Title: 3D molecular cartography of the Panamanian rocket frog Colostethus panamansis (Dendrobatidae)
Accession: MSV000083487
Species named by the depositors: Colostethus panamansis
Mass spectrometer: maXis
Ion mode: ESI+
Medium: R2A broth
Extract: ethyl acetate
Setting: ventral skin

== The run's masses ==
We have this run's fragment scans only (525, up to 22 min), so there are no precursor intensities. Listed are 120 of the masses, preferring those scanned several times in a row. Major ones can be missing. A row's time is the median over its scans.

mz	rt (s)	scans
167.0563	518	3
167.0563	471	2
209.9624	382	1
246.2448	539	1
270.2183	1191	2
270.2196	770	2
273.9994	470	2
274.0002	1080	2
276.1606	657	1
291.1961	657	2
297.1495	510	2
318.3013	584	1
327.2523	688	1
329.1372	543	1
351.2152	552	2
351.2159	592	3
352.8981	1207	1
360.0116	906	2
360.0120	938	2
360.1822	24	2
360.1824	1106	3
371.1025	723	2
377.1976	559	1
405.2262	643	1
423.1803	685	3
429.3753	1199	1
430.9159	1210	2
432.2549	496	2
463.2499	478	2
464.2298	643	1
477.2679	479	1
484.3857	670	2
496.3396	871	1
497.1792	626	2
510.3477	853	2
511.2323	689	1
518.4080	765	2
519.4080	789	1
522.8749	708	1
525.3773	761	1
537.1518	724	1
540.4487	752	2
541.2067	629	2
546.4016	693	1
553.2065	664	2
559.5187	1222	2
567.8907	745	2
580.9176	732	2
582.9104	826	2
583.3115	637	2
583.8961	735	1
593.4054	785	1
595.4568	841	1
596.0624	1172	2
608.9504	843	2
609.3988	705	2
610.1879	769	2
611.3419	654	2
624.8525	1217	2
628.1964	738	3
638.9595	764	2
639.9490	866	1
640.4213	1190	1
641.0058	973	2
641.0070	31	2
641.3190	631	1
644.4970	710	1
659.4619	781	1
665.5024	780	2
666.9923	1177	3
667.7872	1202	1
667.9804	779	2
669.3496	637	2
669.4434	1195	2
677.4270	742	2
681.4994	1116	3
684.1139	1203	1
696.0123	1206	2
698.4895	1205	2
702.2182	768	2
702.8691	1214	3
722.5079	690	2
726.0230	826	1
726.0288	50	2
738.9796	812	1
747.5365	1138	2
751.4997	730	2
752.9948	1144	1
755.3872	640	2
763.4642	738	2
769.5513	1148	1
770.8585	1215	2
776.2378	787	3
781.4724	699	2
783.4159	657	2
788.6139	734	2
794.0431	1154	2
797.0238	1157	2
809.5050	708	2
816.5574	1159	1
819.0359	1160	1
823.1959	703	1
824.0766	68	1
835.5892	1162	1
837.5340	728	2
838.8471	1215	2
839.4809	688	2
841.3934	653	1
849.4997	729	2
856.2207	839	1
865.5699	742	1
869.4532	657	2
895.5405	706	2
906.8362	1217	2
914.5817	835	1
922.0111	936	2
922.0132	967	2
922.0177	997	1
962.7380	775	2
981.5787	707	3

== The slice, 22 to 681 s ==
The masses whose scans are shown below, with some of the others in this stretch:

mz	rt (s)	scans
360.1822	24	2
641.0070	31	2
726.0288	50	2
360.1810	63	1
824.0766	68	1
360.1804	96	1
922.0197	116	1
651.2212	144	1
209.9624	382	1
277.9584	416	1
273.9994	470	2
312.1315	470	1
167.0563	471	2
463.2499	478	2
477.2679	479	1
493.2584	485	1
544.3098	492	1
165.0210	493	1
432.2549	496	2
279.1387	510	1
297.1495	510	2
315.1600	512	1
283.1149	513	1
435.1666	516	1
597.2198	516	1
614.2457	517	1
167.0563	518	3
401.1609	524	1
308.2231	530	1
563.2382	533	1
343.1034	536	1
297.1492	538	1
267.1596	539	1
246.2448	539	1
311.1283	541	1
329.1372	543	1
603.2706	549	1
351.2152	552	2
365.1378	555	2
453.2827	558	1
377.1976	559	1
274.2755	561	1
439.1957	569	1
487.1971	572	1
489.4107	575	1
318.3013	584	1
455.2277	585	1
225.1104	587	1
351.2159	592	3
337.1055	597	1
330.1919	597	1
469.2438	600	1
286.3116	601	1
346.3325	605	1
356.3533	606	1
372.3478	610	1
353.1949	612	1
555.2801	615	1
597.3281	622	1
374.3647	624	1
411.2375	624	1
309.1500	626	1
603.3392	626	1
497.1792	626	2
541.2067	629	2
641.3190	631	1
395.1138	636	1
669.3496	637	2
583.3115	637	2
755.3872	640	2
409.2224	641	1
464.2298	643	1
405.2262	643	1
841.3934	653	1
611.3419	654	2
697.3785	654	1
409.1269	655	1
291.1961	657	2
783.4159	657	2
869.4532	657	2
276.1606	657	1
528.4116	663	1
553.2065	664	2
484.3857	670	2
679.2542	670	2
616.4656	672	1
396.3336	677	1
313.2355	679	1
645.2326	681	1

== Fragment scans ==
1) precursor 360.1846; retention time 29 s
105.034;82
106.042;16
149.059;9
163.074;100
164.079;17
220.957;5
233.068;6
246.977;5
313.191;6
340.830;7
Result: Assigned ions: 163.074 C10H11O2+, 105.034 C7H5O+. Likely Di(propylene glycol) dibenzoate, CC(COCC(C)OC(=O)c1ccccc1)OC(=O)c1ccccc1 or a close isomer (C20H22O5, [M+NH4]+). Class: Benzene and substituted derivatives.
Candidates for C20H22O5 [M+NH4]+, with the chance of each:
  Di(propylene glycol) dibenzoate, CC(COCC(C)OC(=O)c1ccccc1)OC(=O)c1ccccc1, p=0.30
  2-(2-benzoyloxypropoxy)propyl benzoate, CC(COC(=O)c1ccccc1)OCC(C)OC(=O)c1ccccc1, p=0.14
  2-(1-benzoyloxypropan-2-yloxy)propyl benzoate, CC(COC(=O)c1ccccc1)OC(C)COC(=O)c1ccccc1, p=0.06
  3-(3-benzoyloxypropoxy)propyl benzoate, O=C(OCCCOCCCOC(=O)c1ccccc1)c1ccccc1, p=0.04
  none of these, p=0.46

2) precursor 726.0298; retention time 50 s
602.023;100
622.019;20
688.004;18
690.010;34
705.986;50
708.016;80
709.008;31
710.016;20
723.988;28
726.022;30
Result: Precursor loses NH3 to 709.008, H2O to 708.016, 2 H2O to 690.010.

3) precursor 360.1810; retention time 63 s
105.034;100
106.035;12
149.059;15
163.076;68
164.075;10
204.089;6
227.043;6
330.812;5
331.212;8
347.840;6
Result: Assigned ions: 163.076 C10H11O2+, 149.059 C9H9O2+, 105.034 C7H5O+. Best ion formula, uncertain: C20H26NO5+.
Candidates for C20H22O5 [M+NH4]+, with the chance of each:
  Di(propylene glycol) dibenzoate, CC(COCC(C)OC(=O)c1ccccc1)OC(=O)c1ccccc1, p=0.29
  2-(2-benzoyloxypropoxy)propyl benzoate, CC(COC(=O)c1ccccc1)OCC(C)OC(=O)c1ccccc1, p=0.19
  2-(1-benzoyloxypropan-2-yloxy)propyl benzoate, CC(COC(=O)c1ccccc1)OC(C)COC(=O)c1ccccc1, p=0.06
  3-(3-benzoyloxypropoxy)propyl benzoate, O=C(OCCCOCCCOC(=O)c1ccccc1)c1ccccc1, p=0.04
  none of these, p=0.42

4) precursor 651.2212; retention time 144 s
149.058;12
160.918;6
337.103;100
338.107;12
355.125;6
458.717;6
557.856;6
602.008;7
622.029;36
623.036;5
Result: [2M+Na]+ of C18H18O5, probably Diethylene glycol dibenzoate, O=C(OCCOCCOC(=O)c1ccccc1)c1ccccc1. This ion alone may not settle the call.

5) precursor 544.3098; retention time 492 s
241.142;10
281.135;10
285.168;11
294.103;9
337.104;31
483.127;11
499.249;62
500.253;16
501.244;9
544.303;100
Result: Precursor loses C2H7N to 499.249.

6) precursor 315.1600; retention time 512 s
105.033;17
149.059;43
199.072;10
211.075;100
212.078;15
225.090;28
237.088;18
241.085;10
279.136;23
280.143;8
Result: Ion C19H23O4+, likely [M+H]+ of C19H22O4; structure open.
Candidates for C19H22O4 [M+H]+, with the chance of each:
  Oc1ccc2cc1Oc1ccc(cc1)CCC(O)CC(O)CC2, p=0.11
  none of these, p=0.89

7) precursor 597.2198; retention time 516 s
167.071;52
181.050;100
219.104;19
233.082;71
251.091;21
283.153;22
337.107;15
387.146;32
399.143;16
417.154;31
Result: Precursor loses C6H12O6 to 417.154. Peaks explained: 233.082 C13H13O4+, 181.050 C9H9O4+, 167.071 C9H11O3+. Tentatively COc1cc(C(=O)C2COC(c3cc(OC)c(OC4OC(CO)C(O)C(O)C4O)c(OC)c3)C2CO)cc(OC)c1O or a related isomer (C28H36O14, [M+H]+).

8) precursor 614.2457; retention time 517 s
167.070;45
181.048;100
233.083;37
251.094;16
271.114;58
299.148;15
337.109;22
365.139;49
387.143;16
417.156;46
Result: Appears at about the same time as scan 7, and together they fit one molecule, C28H36O14, as [M+H]+ there and [M+NH4]+ here. The ion is then C28H40NO14+.

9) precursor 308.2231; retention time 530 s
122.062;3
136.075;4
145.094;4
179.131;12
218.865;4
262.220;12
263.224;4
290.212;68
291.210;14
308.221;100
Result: Precursor loses H2O to 290.212. Ion C18H30NO3+, likely [M+H]+ of C18H29NO3; structure open. This scan alone may not settle the call.

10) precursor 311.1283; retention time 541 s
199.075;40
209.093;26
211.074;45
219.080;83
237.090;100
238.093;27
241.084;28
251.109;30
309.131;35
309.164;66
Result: Precursor loses C2H4O2 to 251.109. Assigned ions: 237.090 C16H13O2+, 219.080 C16H11O+. Best ion formula, uncertain: C19H19O4+.

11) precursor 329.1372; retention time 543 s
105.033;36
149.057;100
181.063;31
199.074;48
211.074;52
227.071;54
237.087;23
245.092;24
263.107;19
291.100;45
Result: Best ion formula, uncertain: C19H21O5+. This ion alone may not settle the call.

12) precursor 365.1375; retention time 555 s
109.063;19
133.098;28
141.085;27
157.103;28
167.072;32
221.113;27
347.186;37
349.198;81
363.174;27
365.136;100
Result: Best ion formula, uncertain: C20H22NaO5+. This ion alone may not settle the call.

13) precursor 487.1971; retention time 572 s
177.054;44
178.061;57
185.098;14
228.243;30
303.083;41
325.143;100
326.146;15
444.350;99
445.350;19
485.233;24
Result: Precursor loses C6H10O5 to 325.143.

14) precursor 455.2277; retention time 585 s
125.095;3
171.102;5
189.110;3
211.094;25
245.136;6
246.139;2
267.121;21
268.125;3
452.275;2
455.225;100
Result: Peaks explained: 189.110 C9H17O4+, 171.102 C9H15O3+. Best ion formula, uncertain: C21H36NaO9+.

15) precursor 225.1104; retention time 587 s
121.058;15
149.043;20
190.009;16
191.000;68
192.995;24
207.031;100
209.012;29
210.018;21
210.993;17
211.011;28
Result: Unassigned.

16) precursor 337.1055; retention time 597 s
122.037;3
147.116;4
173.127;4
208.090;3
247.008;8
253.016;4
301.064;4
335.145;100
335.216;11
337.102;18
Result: Best ion formula, uncertain: C18H18NaO5+. This ion alone may not settle the call. Some main peaks are unassigned, so the spectrum may be mixed.

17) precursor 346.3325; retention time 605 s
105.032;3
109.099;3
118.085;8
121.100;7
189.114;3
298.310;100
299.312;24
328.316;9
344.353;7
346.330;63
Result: Ion formula C20H44NO3+; adduct and structure open. This scan alone may not settle the call.
Candidates for C20H44NO3 [M]+, with the chance of each:
  CCCCCCCCCCCCCCCC[N+](O)(CCO)CCO (in silico), p=0.16
  none of these, p=0.84

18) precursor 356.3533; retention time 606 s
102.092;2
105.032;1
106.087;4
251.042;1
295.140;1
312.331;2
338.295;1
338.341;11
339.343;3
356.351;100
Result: Precursor loses H2O to 338.341. Assigned ions: 338.341 C22H44NO+, 106.087 C4H12NO2+. Tentatively n-oleyldiethanolamine, CCCCCCCCC=CCCCCCCCCN(CCO)CCO or a related isomer (C22H45NO2, [M+H]+). Class: Organonitrogen compounds.

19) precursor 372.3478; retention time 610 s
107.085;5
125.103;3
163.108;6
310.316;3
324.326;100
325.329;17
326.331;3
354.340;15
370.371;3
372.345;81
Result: Best ion formula, uncertain: C22H46NO3+.

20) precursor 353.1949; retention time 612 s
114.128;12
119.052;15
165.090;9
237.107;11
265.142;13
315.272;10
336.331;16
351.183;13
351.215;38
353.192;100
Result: Best ion formula, uncertain: C17H30NaO6+. This ion alone may not settle the call.

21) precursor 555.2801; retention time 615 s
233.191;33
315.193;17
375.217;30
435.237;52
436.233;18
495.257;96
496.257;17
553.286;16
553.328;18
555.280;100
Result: Precursor loses C2H4O2 to 495.257, C6H12O6 to 375.217.

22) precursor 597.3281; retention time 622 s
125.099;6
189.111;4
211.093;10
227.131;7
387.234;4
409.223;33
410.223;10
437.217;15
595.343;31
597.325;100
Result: Fragments: 437.217 C21H34NaO8+, 211.093 C9H16NaO4+. Best ion formula, uncertain: C29H50NaO11+.

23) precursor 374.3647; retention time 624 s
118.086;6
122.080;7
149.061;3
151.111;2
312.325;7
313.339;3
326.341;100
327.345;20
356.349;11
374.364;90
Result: Tentatively N,N-bis(2-hydroxyethyl)octadecan-1-amine oxide, CCCCCCCCCCCCCCCCCC[N+]([O-])(CCO)CCO or a related isomer (C22H47NO3, [M+H]+).

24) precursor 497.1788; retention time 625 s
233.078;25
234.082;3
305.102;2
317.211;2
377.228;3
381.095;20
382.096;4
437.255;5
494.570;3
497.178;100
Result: Ion C25H30NaO9+, likely [M+Na]+ of C25H30O9; structure open.

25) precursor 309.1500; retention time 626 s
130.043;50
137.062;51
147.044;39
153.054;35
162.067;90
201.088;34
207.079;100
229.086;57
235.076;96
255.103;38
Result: Best ion formula, uncertain: C20H21O3+. This scan alone may not settle the call.

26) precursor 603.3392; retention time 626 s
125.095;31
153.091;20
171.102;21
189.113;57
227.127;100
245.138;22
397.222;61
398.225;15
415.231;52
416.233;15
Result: Best ion formula, uncertain: C30H51O12+.

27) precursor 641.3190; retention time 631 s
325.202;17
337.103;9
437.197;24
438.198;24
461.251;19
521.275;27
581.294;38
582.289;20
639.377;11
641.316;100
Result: Precursor loses C2H4O2 to 581.294, C6H12O6 to 461.251.

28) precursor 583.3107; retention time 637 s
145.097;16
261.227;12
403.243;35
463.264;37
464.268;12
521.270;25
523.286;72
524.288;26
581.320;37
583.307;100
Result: Precursor loses C2H4O2 to 523.286, C6H12O6 to 403.243.

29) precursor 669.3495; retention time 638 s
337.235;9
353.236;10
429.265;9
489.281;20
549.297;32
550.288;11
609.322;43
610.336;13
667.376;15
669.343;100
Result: Precursor loses C6H12O6 to 489.281.

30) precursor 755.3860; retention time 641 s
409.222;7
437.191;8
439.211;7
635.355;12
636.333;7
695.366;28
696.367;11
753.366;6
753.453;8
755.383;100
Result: Precursor loses C2H4O2 to 695.366.

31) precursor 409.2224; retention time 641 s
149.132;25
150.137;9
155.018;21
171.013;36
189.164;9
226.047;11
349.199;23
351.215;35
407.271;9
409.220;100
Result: Precursor loses C2H4O2 to 349.199.

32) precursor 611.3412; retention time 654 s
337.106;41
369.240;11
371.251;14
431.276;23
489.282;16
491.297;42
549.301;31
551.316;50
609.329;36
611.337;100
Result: Precursor loses C2H4O2 to 551.316, C6H12O6 to 431.276.

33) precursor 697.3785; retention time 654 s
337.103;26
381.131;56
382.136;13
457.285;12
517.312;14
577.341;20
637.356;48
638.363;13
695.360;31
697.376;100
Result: Precursor loses C2H4O2 to 637.356, C6H12O6 to 517.312.

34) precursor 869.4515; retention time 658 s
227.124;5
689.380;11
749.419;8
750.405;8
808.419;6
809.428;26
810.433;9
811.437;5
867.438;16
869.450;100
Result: Precursor loses C2H4O2 to 809.428, C6H12O6 to 689.380.

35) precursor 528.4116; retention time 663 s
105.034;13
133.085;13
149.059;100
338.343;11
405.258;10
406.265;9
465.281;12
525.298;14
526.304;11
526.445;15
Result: Ion C26H58NO9+, likely [M+NH4]+ of C26H54O9; structure open. This scan alone may not settle the call.
Candidates for C26H54O9 [M+NH4]+, with the chance of each:
  CCCCCCCCCCOCCOCCOCCOCCOCCOCCOCCOCCO, p=0.32
  none of these, p=0.68

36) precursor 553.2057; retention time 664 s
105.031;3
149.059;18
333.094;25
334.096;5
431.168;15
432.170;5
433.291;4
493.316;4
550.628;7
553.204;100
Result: Best ion formula, uncertain: C28H34NaO10+. This scan alone may not settle the call.

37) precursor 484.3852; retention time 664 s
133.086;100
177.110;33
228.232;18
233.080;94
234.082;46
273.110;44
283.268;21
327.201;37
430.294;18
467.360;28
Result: Precursor loses NH3 to 467.360. Best ion formula, uncertain: C24H54NO8+.

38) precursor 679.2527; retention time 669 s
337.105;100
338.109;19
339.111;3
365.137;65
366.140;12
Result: Tentative formulas, best first: C40H39O10+ 0.13.

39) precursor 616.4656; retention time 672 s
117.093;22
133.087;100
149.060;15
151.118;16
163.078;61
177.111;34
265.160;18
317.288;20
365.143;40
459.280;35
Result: By mass alone: 117.093 C6H13O2+.

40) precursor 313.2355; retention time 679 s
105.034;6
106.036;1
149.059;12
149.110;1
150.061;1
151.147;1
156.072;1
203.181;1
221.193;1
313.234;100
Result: Best ion formula, uncertain: C18H33O4+. The call may need more than this one scan.

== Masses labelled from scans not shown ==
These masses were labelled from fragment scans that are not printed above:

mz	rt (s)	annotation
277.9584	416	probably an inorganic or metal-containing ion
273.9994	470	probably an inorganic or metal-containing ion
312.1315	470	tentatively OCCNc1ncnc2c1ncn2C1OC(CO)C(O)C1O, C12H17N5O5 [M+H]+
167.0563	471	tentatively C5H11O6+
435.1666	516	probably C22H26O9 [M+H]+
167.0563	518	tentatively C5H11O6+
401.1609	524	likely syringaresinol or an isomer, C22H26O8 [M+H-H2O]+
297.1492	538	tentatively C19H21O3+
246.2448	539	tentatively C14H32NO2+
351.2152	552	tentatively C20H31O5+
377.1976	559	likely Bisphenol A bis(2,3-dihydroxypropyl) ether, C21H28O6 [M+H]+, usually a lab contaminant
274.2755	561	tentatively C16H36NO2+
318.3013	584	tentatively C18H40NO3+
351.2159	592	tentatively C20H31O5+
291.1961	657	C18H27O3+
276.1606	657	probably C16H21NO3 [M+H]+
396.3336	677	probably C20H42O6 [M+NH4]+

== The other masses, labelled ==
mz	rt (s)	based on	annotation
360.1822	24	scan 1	likely Di(propylene glycol) dibenzoate or an isomer, C20H22O5 [M+NH4]+, usually a lab contaminant
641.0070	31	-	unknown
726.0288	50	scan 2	unknown
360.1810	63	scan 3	tentatively C20H26NO5+
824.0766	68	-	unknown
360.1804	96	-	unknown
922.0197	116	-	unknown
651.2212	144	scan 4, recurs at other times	likely Diethylene glycol dibenzoate, C18H18O5 [2M+Na]+, usually a lab contaminant (perhaps background, or a peak's tail)
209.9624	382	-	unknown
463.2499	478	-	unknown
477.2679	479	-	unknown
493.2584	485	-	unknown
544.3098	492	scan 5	unknown
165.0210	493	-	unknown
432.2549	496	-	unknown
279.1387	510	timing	probably [M+H-2H2O]+ of the molecule that gives 315.1600 (C19H22O4)
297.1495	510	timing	probably [M+H-H2O]+ of the molecule that gives 315.1600 (C19H22O4)
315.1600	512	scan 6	probably C19H22O4 [M+H]+
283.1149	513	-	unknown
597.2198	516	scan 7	tentatively COc1cc(C(=O)C2COC(c3cc(OC)c(OC4OC(CO)C(O)C(O)C4O)c(OC)c3)C2CO)cc(OC)c1O or an isomer, C28H36O14 [M+H]+
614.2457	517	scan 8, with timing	probably [M+NH4]+ of the molecule that gives 597.2198 (C28H36O14)
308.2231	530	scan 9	probably C18H29NO3 [M+H]+
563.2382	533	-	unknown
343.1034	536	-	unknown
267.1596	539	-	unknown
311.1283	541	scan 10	tentatively C19H19O4+
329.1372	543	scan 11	tentatively C19H21O5+
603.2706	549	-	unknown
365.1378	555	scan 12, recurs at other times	tentatively C20H22NaO5+ (perhaps background, or a peak's tail)
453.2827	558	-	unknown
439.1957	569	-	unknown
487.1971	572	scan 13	unknown
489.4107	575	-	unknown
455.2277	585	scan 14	tentatively C21H36NaO9+
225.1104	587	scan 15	unknown
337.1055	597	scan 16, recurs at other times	tentatively C18H18NaO5+ (the spectrum may be mixed) (perhaps background, or a peak's tail)
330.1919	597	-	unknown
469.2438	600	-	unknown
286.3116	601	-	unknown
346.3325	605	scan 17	probably C20H44NO3+
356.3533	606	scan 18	tentatively n-oleyldiethanolamine or an isomer, C22H45NO2 [M+H]+, usually a lab contaminant
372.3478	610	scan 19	tentatively C22H46NO3+
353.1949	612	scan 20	tentatively C17H30NaO6+
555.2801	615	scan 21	unknown
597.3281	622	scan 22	tentatively C29H50NaO11+
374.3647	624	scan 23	tentatively N,N-bis(2-hydroxyethyl)octadecan-1-amine oxide or an isomer, C22H47NO3 [M+H]+, usually a lab contaminant
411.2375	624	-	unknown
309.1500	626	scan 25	tentatively C20H21O3+
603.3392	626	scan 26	tentatively C30H51O12+
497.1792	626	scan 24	probably C25H30O9 [M+Na]+
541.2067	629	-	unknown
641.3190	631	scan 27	unknown
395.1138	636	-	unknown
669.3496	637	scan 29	unknown
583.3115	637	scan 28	unknown
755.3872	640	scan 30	unknown
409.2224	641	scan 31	unknown
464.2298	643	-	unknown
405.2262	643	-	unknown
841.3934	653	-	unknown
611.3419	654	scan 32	unknown
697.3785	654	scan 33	unknown
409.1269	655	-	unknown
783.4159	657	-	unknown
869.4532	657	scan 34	unknown
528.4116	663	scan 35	probably C26H54O9 [M+NH4]+
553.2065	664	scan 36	tentatively C28H34NaO10+
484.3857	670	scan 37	tentatively C24H54NO8+
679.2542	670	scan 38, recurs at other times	unknown (perhaps background, or a peak's tail)
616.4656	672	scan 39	unknown
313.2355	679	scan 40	tentatively C18H33O4+
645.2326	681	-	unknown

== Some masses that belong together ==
- At 512 s, 3 masses probably come from one molecule, C19H22O4: 315.1600 [M+H]+, 297.1495 [M+H-H2O]+ and 279.1387 [M+H-2H2O]+.
- At 516 s, 2 masses probably come from one molecule, tentatively COc1cc(C(=O)C2COC(c3cc(OC)c(OC4OC(CO)C(O)C(O)C4O)c(OC)c3)C2CO)cc(OC)c1O or an isomer (C28H36O14): 597.2198 [M+H]+ and 614.2457 [M+NH4]+.